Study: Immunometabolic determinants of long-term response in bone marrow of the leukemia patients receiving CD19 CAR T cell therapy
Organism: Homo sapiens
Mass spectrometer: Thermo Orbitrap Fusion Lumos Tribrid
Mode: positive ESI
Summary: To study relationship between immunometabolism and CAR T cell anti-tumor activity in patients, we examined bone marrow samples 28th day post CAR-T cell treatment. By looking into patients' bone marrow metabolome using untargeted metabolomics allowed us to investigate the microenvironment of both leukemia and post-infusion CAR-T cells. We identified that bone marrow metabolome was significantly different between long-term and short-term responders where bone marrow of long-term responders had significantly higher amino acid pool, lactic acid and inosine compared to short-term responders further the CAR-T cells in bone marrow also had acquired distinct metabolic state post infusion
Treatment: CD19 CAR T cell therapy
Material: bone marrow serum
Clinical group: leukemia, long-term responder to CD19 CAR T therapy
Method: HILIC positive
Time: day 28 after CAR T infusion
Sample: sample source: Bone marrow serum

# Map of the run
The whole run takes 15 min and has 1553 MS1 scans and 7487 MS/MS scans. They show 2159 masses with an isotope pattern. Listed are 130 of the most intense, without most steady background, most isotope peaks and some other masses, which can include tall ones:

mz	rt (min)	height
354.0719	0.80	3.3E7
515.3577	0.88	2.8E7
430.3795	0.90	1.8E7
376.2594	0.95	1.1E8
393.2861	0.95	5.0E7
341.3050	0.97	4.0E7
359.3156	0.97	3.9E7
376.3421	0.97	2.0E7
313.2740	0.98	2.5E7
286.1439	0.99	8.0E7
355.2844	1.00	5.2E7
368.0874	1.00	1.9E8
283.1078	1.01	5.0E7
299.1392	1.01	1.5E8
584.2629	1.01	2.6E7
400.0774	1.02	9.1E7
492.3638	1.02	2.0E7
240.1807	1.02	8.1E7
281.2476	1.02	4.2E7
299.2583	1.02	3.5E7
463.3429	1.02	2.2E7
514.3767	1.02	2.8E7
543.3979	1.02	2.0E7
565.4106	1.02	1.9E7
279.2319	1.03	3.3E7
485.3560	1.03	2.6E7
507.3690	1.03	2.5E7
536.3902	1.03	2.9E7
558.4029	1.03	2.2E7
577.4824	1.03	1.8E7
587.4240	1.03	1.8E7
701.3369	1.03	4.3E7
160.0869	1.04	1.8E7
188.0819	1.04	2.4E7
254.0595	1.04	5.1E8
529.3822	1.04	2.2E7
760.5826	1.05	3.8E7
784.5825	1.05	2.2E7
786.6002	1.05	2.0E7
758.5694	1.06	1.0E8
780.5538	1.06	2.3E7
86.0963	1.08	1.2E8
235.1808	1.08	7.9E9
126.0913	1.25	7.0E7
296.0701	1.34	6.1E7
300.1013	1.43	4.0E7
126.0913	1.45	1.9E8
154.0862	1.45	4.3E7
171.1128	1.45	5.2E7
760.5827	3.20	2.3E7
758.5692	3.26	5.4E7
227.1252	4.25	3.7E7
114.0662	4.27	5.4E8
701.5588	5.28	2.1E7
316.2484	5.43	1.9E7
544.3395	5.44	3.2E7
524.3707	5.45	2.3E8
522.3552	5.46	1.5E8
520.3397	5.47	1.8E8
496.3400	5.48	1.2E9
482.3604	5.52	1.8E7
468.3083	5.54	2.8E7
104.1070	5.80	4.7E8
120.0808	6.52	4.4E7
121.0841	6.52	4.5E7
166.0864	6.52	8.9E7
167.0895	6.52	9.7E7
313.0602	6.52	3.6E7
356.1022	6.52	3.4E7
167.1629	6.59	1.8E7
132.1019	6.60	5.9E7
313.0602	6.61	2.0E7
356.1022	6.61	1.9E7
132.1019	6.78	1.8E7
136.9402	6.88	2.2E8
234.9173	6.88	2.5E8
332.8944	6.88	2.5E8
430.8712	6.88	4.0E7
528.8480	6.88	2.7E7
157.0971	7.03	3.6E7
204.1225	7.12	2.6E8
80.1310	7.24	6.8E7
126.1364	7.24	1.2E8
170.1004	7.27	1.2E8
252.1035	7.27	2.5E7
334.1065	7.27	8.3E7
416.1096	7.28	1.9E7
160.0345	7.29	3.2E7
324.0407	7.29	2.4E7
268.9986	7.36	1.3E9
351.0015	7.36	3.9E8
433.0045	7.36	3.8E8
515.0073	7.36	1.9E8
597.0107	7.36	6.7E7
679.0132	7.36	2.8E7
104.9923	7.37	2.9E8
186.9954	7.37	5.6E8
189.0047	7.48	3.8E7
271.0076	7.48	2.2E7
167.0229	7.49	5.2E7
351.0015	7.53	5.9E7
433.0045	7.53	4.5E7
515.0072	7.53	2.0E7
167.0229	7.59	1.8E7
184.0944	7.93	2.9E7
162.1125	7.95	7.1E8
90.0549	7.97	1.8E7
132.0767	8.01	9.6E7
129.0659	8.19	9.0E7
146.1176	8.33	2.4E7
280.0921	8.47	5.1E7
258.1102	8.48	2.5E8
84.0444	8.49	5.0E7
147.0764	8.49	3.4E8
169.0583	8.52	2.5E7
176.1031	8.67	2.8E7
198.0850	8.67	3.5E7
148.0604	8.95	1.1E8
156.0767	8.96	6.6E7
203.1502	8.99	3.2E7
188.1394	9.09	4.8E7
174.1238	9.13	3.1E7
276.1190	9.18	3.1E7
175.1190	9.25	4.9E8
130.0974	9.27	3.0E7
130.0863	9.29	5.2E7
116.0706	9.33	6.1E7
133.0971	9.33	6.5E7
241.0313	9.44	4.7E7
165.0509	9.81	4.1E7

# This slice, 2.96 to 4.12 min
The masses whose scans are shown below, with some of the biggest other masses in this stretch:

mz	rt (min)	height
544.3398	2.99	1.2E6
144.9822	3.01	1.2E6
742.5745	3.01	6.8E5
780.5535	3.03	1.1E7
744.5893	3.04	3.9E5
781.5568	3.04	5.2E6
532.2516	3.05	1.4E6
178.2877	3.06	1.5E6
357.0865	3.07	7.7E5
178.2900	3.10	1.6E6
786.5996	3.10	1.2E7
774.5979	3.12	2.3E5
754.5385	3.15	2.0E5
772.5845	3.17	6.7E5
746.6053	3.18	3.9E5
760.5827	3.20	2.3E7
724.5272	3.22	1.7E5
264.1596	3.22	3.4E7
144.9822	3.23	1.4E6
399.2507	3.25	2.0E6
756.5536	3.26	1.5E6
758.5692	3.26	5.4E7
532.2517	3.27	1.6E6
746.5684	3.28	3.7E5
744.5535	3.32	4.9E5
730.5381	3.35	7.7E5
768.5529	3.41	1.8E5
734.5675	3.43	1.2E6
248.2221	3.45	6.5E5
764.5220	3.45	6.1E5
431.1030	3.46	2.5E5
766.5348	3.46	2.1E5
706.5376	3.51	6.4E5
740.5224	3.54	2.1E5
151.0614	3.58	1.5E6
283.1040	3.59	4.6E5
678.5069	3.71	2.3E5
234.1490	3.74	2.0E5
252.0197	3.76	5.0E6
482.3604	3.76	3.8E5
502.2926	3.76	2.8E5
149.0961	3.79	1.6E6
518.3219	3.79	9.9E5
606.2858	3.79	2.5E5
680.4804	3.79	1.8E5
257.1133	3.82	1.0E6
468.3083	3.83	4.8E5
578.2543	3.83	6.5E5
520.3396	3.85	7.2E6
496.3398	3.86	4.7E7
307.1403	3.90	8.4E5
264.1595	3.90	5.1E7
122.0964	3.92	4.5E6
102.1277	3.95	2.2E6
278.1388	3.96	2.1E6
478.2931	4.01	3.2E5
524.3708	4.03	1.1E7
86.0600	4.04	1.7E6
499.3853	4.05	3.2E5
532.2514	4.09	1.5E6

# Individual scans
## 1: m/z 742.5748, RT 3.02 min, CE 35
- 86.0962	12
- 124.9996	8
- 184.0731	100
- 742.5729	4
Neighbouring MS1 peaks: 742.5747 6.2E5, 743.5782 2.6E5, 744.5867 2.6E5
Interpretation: Likely the lipid PC O-34:3 (C42H80NO7P, [M+H]+).
Assigned peaks: 86.0962 C5H12N+; 124.9996 C2H6O4P+; 184.0731 C5H15NO4P+; 742.5729 C42H81NO7P+ precursor

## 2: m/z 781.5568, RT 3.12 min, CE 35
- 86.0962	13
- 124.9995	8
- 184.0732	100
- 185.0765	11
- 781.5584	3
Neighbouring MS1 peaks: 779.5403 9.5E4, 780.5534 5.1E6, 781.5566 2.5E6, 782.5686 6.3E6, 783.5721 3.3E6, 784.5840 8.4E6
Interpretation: [M+H]+ of PC 36:5, C44H78NO8P. The selected precursor is its M+1 isotope peak.

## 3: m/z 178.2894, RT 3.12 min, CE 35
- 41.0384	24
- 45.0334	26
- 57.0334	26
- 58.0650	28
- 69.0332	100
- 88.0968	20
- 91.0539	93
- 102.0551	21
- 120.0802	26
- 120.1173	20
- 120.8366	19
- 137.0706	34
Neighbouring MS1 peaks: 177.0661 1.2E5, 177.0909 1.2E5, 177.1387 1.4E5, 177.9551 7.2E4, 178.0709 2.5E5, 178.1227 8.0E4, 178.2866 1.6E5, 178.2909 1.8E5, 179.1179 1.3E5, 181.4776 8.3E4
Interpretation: No formula scored well. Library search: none. The spectrum may be mixed.

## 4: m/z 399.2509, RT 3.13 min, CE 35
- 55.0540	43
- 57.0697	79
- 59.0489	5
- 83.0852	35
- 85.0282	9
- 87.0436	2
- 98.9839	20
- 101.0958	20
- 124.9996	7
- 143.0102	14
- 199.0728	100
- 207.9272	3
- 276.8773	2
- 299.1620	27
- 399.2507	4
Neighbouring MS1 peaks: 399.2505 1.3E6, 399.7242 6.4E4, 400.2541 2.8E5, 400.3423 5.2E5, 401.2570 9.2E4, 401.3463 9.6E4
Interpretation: Tentatively Tri(butoxyethyl)phosphate, CCCCOCCOP(=O)(OCCOCCCC)OCCOCCCC (C18H39O7P, [M+H]+). Likely class: Organic phosphoric acids and derivatives.
Structure candidates for C18H39O7P [M+H]+, most likely first: Tri(butoxyethyl)phosphate, CCCCOCCOP(=O)(OCCOCCCC)OCCOCCCC, p=0.55; none of these, p=0.45
Assigned peaks: 55.0540 C4H7+; 57.0697 C4H9+; 59.0489 C3H7O+; 83.0852 C6H11+; 85.0282 C4H5O2+; 98.9839 H4O4P+; 101.0958 C6H13O+; 124.9996 C2H6O4P+; 143.0102 C2H8O5P+; 199.0728 C6H16O5P+; 399.2507 C18H40O7P+ precursor

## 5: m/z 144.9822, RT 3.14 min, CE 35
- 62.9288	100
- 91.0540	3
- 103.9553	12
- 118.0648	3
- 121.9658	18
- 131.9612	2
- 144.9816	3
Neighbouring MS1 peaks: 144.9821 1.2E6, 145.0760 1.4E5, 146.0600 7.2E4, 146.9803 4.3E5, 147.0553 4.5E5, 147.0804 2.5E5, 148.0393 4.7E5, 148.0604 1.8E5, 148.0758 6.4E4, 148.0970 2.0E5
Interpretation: Likely inorganic or metal-containing ion.

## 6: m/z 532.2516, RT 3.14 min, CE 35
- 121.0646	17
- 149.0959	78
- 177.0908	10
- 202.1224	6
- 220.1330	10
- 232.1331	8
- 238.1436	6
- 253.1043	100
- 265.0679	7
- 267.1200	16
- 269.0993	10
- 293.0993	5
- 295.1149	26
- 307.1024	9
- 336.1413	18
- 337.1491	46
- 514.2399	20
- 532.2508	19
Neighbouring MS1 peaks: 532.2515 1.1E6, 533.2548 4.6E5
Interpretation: Precursor loses H2O to 514.2399. Candidate ion formulas, none certain: C26H39NNaO9+ 0.78. If right, neutral C26H39NO9, [M+Na]+. Under C26H39NNaO9+: fragments: 514.2399 C26H37NNaO8+, 337.1491 C14H25O9+, 336.1413 C15H23NNaO6+, 295.1149 C13H20NaO6+, 293.0993 C13H18NaO6+, 269.0993 C11H18NaO6+, 267.1200 C12H20NaO5+, 265.0679 C11H14NaO6+, 253.1043 C11H18NaO5+, 238.1436 C13H20NO3+, 232.1331 C14H18NO2+, 220.1330 C13H18NO2+, 202.1224 C13H16NO+, 177.0908 C11H13O2+, 149.0959 C10H13O+, 121.0646 C8H9O+. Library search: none.

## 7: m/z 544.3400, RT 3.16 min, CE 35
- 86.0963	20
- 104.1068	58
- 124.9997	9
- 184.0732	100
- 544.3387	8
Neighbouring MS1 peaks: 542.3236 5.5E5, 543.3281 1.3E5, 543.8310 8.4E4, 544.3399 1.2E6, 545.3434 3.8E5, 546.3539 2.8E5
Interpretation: Tentatively the lipid LPC 20:4 (C28H50NO7P, [M+H]+).
Assigned peaks: 86.0963 C5H12N+; 104.1068 C5H14NO+; 124.9997 C2H6O4P+; 184.0732 C5H15NO4P+; 544.3387 C28H51NO7P+ precursor

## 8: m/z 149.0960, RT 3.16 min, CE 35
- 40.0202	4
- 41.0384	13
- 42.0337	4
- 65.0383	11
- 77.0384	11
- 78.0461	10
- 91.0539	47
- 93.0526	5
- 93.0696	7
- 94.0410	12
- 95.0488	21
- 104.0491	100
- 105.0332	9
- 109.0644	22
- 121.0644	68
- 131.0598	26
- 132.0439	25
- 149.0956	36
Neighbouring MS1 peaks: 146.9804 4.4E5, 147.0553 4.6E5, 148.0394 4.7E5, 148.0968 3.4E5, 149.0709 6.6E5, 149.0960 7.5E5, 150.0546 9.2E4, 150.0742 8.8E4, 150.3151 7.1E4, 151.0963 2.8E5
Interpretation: Composition C10H13O+; not identified further.
Structure candidates for C10H12O [M+H]+, most likely first: Anethole, CC=Cc1ccc(OC)cc1, p=0.29; none of these, p=0.71
Assigned peaks: 41.0384 C3H5+; 65.0383 C5H5+ (loss of C5H8O); 77.0384 C6H5+ (loss of C4H8O); 91.0539 C7H7+ (loss of C3H6O); 93.0696 C7H9+ (loss of C3H4O); 94.0410 C6H6O+•; 95.0488 C6H7O+ (loss of C4H6); 105.0332 C7H5O+ (loss of C3H8); 109.0644 C7H9O+ (loss of C3H4); 121.0644 C8H9O+ (loss of C2H4); 149.0956 C10H13O+ precursor

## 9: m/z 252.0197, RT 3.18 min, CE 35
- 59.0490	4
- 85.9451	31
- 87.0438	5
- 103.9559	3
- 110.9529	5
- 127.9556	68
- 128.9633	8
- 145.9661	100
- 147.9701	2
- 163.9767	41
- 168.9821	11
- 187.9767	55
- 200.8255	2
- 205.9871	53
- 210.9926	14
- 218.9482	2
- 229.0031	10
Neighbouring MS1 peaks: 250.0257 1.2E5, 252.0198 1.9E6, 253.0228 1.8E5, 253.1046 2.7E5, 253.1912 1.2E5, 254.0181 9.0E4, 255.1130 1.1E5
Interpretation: Likely inorganic or metal-containing ion.

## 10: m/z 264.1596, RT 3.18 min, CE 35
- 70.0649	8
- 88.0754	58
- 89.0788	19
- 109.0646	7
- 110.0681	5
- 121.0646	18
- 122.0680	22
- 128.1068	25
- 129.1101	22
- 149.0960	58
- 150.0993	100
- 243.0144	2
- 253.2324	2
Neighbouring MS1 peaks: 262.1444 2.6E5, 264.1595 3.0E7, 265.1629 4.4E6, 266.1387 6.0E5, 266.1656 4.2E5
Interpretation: Ion C15H22NO3+, likely [M+H]+ of C15H21NO3; structure open. Much of the strong signal is not assigned to this ion.

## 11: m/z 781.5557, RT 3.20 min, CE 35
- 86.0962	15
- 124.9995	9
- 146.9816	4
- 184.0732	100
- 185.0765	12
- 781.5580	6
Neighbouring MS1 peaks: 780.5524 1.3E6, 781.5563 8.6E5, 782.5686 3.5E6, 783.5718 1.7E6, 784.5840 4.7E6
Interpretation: [M+H]+ of PC 36:5, C44H78NO8P. The selected precursor is its M+1 isotope peak.

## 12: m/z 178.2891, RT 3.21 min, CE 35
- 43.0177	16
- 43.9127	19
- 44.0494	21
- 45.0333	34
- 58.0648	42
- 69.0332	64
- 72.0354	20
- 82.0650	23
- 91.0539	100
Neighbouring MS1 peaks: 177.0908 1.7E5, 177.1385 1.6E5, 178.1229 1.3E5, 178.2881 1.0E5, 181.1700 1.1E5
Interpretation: No formula scored well. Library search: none. The spectrum may be mixed.

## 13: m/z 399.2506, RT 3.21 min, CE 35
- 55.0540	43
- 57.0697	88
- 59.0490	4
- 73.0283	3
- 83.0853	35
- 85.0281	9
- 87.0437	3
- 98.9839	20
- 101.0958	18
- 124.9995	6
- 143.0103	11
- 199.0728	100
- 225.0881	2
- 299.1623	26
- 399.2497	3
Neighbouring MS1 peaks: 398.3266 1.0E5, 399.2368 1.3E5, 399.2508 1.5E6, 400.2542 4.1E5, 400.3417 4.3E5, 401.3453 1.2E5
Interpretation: Tentatively Tri(butoxyethyl)phosphate, CCCCOCCOP(=O)(OCCOCCCC)OCCOCCCC (C18H39O7P, [M+H]+). Likely class: Organic phosphoric acids and derivatives.
Structure candidates for C18H39O7P [M+H]+, most likely first: Tri(butoxyethyl)phosphate, CCCCOCCOP(=O)(OCCOCCCC)OCCOCCCC, p=0.55; none of these, p=0.45
Assigned peaks: 55.0540 C4H7+; 57.0697 C4H9+; 59.0490 C3H7O+; 83.0853 C6H11+; 85.0281 C4H5O2+; 98.9839 H4O4P+; 101.0958 C6H13O+; 124.9995 C2H6O4P+; 143.0103 C2H8O5P+; 199.0728 C6H16O5P+; 399.2497 C18H40O7P+ precursor

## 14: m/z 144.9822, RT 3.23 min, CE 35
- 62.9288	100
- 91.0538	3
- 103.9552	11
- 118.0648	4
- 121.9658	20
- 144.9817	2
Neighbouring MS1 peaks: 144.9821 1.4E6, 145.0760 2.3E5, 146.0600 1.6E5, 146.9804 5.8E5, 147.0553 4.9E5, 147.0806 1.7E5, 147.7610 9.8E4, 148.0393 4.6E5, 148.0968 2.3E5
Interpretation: Likely inorganic or metal-containing ion.

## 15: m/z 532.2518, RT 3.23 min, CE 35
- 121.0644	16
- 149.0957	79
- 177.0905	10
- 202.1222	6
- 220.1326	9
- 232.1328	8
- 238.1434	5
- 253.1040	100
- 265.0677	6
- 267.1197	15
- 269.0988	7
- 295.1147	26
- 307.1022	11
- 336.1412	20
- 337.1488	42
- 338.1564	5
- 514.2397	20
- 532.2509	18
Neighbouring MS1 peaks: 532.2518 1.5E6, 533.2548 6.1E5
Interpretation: Precursor loses H2O to 514.2397. Candidate ion formulas, none certain: C26H39NNaO9+ 0.78. If right, neutral C26H39NO9, [M+Na]+. Under C26H39NNaO9+: assigned ions: 514.2397 C26H37NNaO8+, 338.1564 C15H25NNaO6+, 337.1488 C14H25O9+, 336.1412 C15H23NNaO6+, 307.1022 C12H19O9+, 295.1147 C13H20NaO6+, 269.0988 C11H18NaO6+, 267.1197 C12H20NaO5+, 265.0677 C11H14NaO6+, 253.1040 C11H18NaO5+, 238.1434 C13H20NO3+, 232.1328 C14H18NO2+, 220.1326 C13H18NO2+, 202.1222 C13H16NO+, 177.0905 C11H13O2+, 149.0957 C10H13O+, 121.0644 C8H9O+. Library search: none.

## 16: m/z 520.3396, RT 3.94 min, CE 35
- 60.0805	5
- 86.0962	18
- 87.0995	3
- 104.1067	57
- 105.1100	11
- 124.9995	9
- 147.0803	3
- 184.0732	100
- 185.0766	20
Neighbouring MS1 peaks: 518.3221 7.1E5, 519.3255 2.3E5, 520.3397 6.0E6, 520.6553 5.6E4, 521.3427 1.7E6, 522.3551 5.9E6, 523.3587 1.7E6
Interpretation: Level 3: LPC 18:2 | C26H50NO7P | [M+H]+. Double-bond position and branching are not determined.
Assigned peaks: 60.0805 C3H10N+; 86.0962 C5H12N+; 104.1067 C5H14NO+; 124.9995 C2H6O4P+; 184.0732 C5H15NO4P+

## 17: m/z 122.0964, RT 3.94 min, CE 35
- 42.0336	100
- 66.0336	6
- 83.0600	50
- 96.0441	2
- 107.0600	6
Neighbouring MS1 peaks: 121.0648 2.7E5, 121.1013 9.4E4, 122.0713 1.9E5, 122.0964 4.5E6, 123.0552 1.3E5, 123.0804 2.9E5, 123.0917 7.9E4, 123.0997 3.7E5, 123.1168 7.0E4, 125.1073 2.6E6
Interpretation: Ion C8H12N+, likely [M+H]+ of C8H11N; structure open.
Structure candidates for C8H11N [M+H]+, most likely first: Phenethylamine, NCCc1ccccc1, p=0.09; 2,6-Xylidine, Cc1cccc(C)c1N, p=0.04; none of these, p=0.87
Assigned peaks: 42.0336 C2H4N+ (loss of C6H8); 66.0336 C4H4N+ (loss of C4H8)

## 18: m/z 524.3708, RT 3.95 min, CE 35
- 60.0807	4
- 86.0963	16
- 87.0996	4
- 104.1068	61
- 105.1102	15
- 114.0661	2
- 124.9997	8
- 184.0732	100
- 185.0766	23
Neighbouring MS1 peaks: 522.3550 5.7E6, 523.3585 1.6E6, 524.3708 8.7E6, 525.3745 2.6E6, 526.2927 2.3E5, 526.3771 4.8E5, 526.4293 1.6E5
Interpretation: lysophosphatidylcholine; LPC 18:0; C26H54NO7P; [M+H]+.
Assigned peaks: 60.0807 C3H10N+; 86.0963 C5H12N+; 104.1068 C5H14NO+; 124.9997 C2H6O4P+; 184.0732 C5H15NO4P+

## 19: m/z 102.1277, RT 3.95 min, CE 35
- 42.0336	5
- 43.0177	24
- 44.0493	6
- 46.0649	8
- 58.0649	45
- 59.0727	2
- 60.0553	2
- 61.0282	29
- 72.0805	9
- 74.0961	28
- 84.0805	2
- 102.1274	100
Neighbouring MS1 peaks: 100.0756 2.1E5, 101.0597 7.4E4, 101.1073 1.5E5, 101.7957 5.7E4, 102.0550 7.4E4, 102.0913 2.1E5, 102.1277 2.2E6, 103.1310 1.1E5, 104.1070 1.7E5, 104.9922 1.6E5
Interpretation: Ion C6H16N+, likely [M+H]+ of C6H15N; structure open. Likely class: Organonitrogen compounds.
Structure candidates for C6H15N [M+H]+, most likely first: Triethylamine, CCN(CC)CC, p=0.62; none of these, p=0.38
Assigned peaks: 44.0493 C2H6N+ (loss of C4H10); 46.0649 C2H8N+ (loss of C4H8); 58.0649 C3H8N+ (loss of C3H8); 72.0805 C4H10N+ (loss of C2H6); 74.0961 C4H12N+ (loss of C2H4)

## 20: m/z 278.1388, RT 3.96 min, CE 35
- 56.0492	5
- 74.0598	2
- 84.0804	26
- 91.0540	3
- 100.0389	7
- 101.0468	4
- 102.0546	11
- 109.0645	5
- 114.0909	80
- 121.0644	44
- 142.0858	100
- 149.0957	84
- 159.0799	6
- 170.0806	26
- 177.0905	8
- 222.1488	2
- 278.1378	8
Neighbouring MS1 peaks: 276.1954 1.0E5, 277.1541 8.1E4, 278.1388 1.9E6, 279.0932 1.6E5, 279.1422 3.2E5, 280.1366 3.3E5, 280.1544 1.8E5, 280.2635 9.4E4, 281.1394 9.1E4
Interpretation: Composition C15H20NO4+; not identified further. Likely class: Carboxylic acids and derivatives.
Assigned peaks: 56.0492 C3H6N+; 84.0804 C5H10N+; 100.0389 C4H6NO2+; 102.0546 C4H8NO2+; 109.0645 C7H9O+; 114.0909 C6H12NO+; 121.0644 C8H9O+; 142.0858 C7H12NO2+; 149.0957 C10H13O+; 159.0799 C11H11O+; 170.0806 C8H12NO3+; 177.0905 C11H13O2+; 278.1378 C15H20NO4+ precursor

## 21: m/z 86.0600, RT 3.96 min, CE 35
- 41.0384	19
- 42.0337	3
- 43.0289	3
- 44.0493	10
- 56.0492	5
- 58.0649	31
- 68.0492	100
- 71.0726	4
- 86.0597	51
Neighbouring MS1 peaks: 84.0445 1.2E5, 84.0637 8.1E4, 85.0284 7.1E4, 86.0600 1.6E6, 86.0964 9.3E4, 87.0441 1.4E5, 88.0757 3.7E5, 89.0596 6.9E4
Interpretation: Ion C4H8NO+, likely [M+H]+ of C4H7NO; structure open.
Assigned peaks: 41.0384 C3H5+ (loss of CH3NO); 44.0493 C2H6N+ (loss of C2H2O); 56.0492 C3H6N+ (loss of CH2O); 58.0649 C3H8N+ (loss of CO); 68.0492 C4H6N+ (loss of H2O); 86.0597 C4H8NO+ precursor

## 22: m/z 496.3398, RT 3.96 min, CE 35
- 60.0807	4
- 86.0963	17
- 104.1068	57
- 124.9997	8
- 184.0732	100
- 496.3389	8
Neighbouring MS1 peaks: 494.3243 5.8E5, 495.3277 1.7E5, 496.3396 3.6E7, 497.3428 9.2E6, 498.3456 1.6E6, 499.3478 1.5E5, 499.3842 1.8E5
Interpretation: LPC 16:0, C24H50NO7P, [M+H]+; lysophosphatidylcholine by its class-specific fragments.
Assigned peaks: 86.0963 C5H12N+; 104.1068 C5H14NO+; 124.9997 C2H6O4P+; 184.0732 C5H15NO4P+; 496.3389 C24H51NO7P+ precursor

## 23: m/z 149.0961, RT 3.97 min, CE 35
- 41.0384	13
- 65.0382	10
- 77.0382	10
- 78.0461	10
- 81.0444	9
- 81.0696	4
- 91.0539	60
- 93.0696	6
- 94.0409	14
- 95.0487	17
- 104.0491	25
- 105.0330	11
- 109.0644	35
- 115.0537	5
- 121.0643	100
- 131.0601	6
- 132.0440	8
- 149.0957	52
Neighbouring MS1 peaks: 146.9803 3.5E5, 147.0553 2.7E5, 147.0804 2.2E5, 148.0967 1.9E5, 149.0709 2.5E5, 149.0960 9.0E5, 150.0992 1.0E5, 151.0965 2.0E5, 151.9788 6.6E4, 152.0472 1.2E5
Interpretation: Composition C10H13O+; not identified further.
Assigned peaks: 41.0384 C3H5+; 65.0382 C5H5+ (loss of C5H8O); 77.0382 C6H5+ (loss of C4H8O); 81.0696 C6H9+ (loss of C4H4O); 91.0539 C7H7+ (loss of C3H6O); 93.0696 C7H9+ (loss of C3H4O); 94.0409 C6H6O+•; 95.0487 C6H7O+ (loss of C4H6); 105.0330 C7H5O+ (loss of C3H8); 109.0644 C7H9O+ (loss of C3H4); 115.0537 C9H7+; 121.0643 C8H9O+ (loss of C2H4); 149.0957 C10H13O+ precursor

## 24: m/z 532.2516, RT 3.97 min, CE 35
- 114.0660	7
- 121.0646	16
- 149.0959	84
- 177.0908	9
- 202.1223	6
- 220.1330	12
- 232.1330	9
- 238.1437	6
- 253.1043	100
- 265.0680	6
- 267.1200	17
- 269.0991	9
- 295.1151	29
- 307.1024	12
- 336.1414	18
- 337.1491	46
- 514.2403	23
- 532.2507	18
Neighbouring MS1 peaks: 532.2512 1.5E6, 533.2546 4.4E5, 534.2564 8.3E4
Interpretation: Level 4: C26H39NO9 | [M+Na]+.
Assigned peaks: 121.0646 C8H9O+; 149.0959 C10H13O+; 177.0908 C11H13O2+; 202.1223 C13H16NO+; 220.1330 C13H18NO2+; 232.1330 C14H18NO2+; 238.1437 C13H20NO3+; 253.1043 C11H18NaO5+; 265.0680 C11H14NaO6+; 267.1200 C12H20NaO5+; 269.0991 C11H18NaO6+; 295.1151 C13H20NaO6+; 307.1024 C13H18NNaO6+•; 336.1414 C15H23NNaO6+; 337.1491 C14H25O9+; 514.2403 C26H37NNaO8+ (loss of H2O); 532.2507 C26H39NNaO9+ precursor

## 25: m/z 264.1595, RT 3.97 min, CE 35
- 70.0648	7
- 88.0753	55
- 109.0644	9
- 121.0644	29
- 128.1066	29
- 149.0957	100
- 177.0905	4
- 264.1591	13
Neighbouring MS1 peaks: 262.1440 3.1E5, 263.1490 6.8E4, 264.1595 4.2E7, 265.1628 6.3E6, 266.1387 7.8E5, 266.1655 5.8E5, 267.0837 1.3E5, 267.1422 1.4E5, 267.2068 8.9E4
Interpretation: Ion C15H22NO3+, likely [M+H]+ of C15H21NO3; structure open. Likely class: Organooxygen compounds.
Structure candidates for C15H21NO3 [M+H]+, most likely first: 1-(4-methoxyphenyl)-2-methyl-2-morpholin-4-ylpropan-1-one, COc1ccc(C(=O)C(C)(C)N2CCOCC2)cc1, p=0.49; 1-(3-methoxyphenyl)-2-methyl-2-morpholin-4-ylpropan-1-one, COc1cccc(C(=O)C(C)(C)N2CCOCC2)c1, p=0.26; none of these, p=0.25
Assigned peaks: 70.0648 C4H8N+; 88.0753 C4H10NO+; 109.0644 C7H9O+; 121.0644 C8H9O+; 128.1066 C7H14NO+; 149.0957 C10H13O+; 264.1591 C15H22NO3+ precursor

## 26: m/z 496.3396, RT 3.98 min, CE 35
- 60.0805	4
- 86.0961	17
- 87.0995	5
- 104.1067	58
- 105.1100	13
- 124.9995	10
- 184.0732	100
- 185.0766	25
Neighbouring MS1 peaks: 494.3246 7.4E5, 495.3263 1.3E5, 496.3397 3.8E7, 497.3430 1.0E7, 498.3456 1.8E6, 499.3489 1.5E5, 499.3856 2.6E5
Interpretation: LPC 16:0, C24H50NO7P, [M+H]+; lysophosphatidylcholine by its class-specific fragments.
Assigned peaks: 86.0961 C5H12N+; 104.1067 C5H14NO+; 124.9995 C2H6O4P+; 184.0732 C5H15NO4P+

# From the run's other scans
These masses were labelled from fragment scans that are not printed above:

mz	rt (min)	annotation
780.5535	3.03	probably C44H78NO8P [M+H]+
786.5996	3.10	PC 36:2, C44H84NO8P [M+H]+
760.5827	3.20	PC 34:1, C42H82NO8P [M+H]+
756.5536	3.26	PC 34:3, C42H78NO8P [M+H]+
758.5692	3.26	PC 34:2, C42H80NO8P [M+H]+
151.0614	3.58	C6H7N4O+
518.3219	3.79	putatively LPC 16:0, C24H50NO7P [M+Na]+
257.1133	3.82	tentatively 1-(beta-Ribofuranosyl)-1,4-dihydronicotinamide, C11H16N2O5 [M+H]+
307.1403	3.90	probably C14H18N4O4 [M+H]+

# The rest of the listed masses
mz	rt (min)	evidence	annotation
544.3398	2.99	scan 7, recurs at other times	tentatively LPC 20:4, C28H50NO7P [M+H]+ (perhaps background, or a peak's tail)
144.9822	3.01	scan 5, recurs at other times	probably an inorganic or metal-containing ion (perhaps background, or a peak's tail)
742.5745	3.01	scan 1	likely PC O-34:3, C42H80NO7P [M+H]+
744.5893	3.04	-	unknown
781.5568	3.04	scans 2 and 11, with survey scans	probably an isotope peak of 780.5535
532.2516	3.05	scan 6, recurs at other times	unknown (perhaps background, or a peak's tail)
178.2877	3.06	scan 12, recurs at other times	unknown (perhaps background, or a peak's tail)
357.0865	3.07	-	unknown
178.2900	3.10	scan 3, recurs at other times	unknown (perhaps background, or a peak's tail)
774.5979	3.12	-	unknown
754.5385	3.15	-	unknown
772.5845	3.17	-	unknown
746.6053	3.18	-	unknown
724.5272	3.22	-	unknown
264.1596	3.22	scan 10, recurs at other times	probably C15H21NO3 [M+H]+ (the spectrum may be mixed) (perhaps background, or a peak's tail)
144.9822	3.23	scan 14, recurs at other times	probably an inorganic or metal-containing ion (perhaps background, or a peak's tail)
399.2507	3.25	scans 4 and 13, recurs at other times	tentatively Tri(butoxyethyl)phosphate, C18H39O7P [M+H]+, usually a lab contaminant (perhaps background, or a peak's tail)
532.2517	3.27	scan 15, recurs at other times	unknown (perhaps background, or a peak's tail)
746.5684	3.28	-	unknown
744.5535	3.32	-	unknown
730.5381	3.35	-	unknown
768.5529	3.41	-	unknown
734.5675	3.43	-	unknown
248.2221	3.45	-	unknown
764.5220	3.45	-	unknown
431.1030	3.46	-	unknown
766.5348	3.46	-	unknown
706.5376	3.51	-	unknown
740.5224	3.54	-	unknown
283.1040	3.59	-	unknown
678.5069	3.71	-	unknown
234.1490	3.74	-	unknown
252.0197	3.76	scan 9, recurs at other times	probably an inorganic or metal-containing ion (perhaps background, or a peak's tail)
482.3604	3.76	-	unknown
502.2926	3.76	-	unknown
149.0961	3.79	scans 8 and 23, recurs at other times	C10H13O+ (perhaps background, or a peak's tail)
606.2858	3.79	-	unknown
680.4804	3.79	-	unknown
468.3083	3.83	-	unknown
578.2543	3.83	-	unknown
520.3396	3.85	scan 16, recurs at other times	LPC 18:2, C26H50NO7P [M+H]+ (perhaps background, or a peak's tail)
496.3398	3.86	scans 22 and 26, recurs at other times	LPC 16:0, C24H50NO7P [M+H]+ (perhaps background, or a peak's tail)
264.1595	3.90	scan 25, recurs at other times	probably C15H21NO3 [M+H]+ (perhaps background, or a peak's tail)
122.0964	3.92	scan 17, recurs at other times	probably C8H11N [M+H]+ (perhaps background, or a peak's tail)
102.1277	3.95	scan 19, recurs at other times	probably C6H15N [M+H]+ (perhaps background, or a peak's tail)
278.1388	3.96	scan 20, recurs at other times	C15H20NO4+ (perhaps background, or a peak's tail)
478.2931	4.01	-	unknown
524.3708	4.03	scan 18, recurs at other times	LPC 18:0, C26H54NO7P [M+H]+ (perhaps background, or a peak's tail)
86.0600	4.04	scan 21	probably C4H7NO [M+H]+
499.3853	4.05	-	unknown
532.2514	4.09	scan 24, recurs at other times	probably C26H39NO9 [M+Na]+ (perhaps background, or a peak's tail)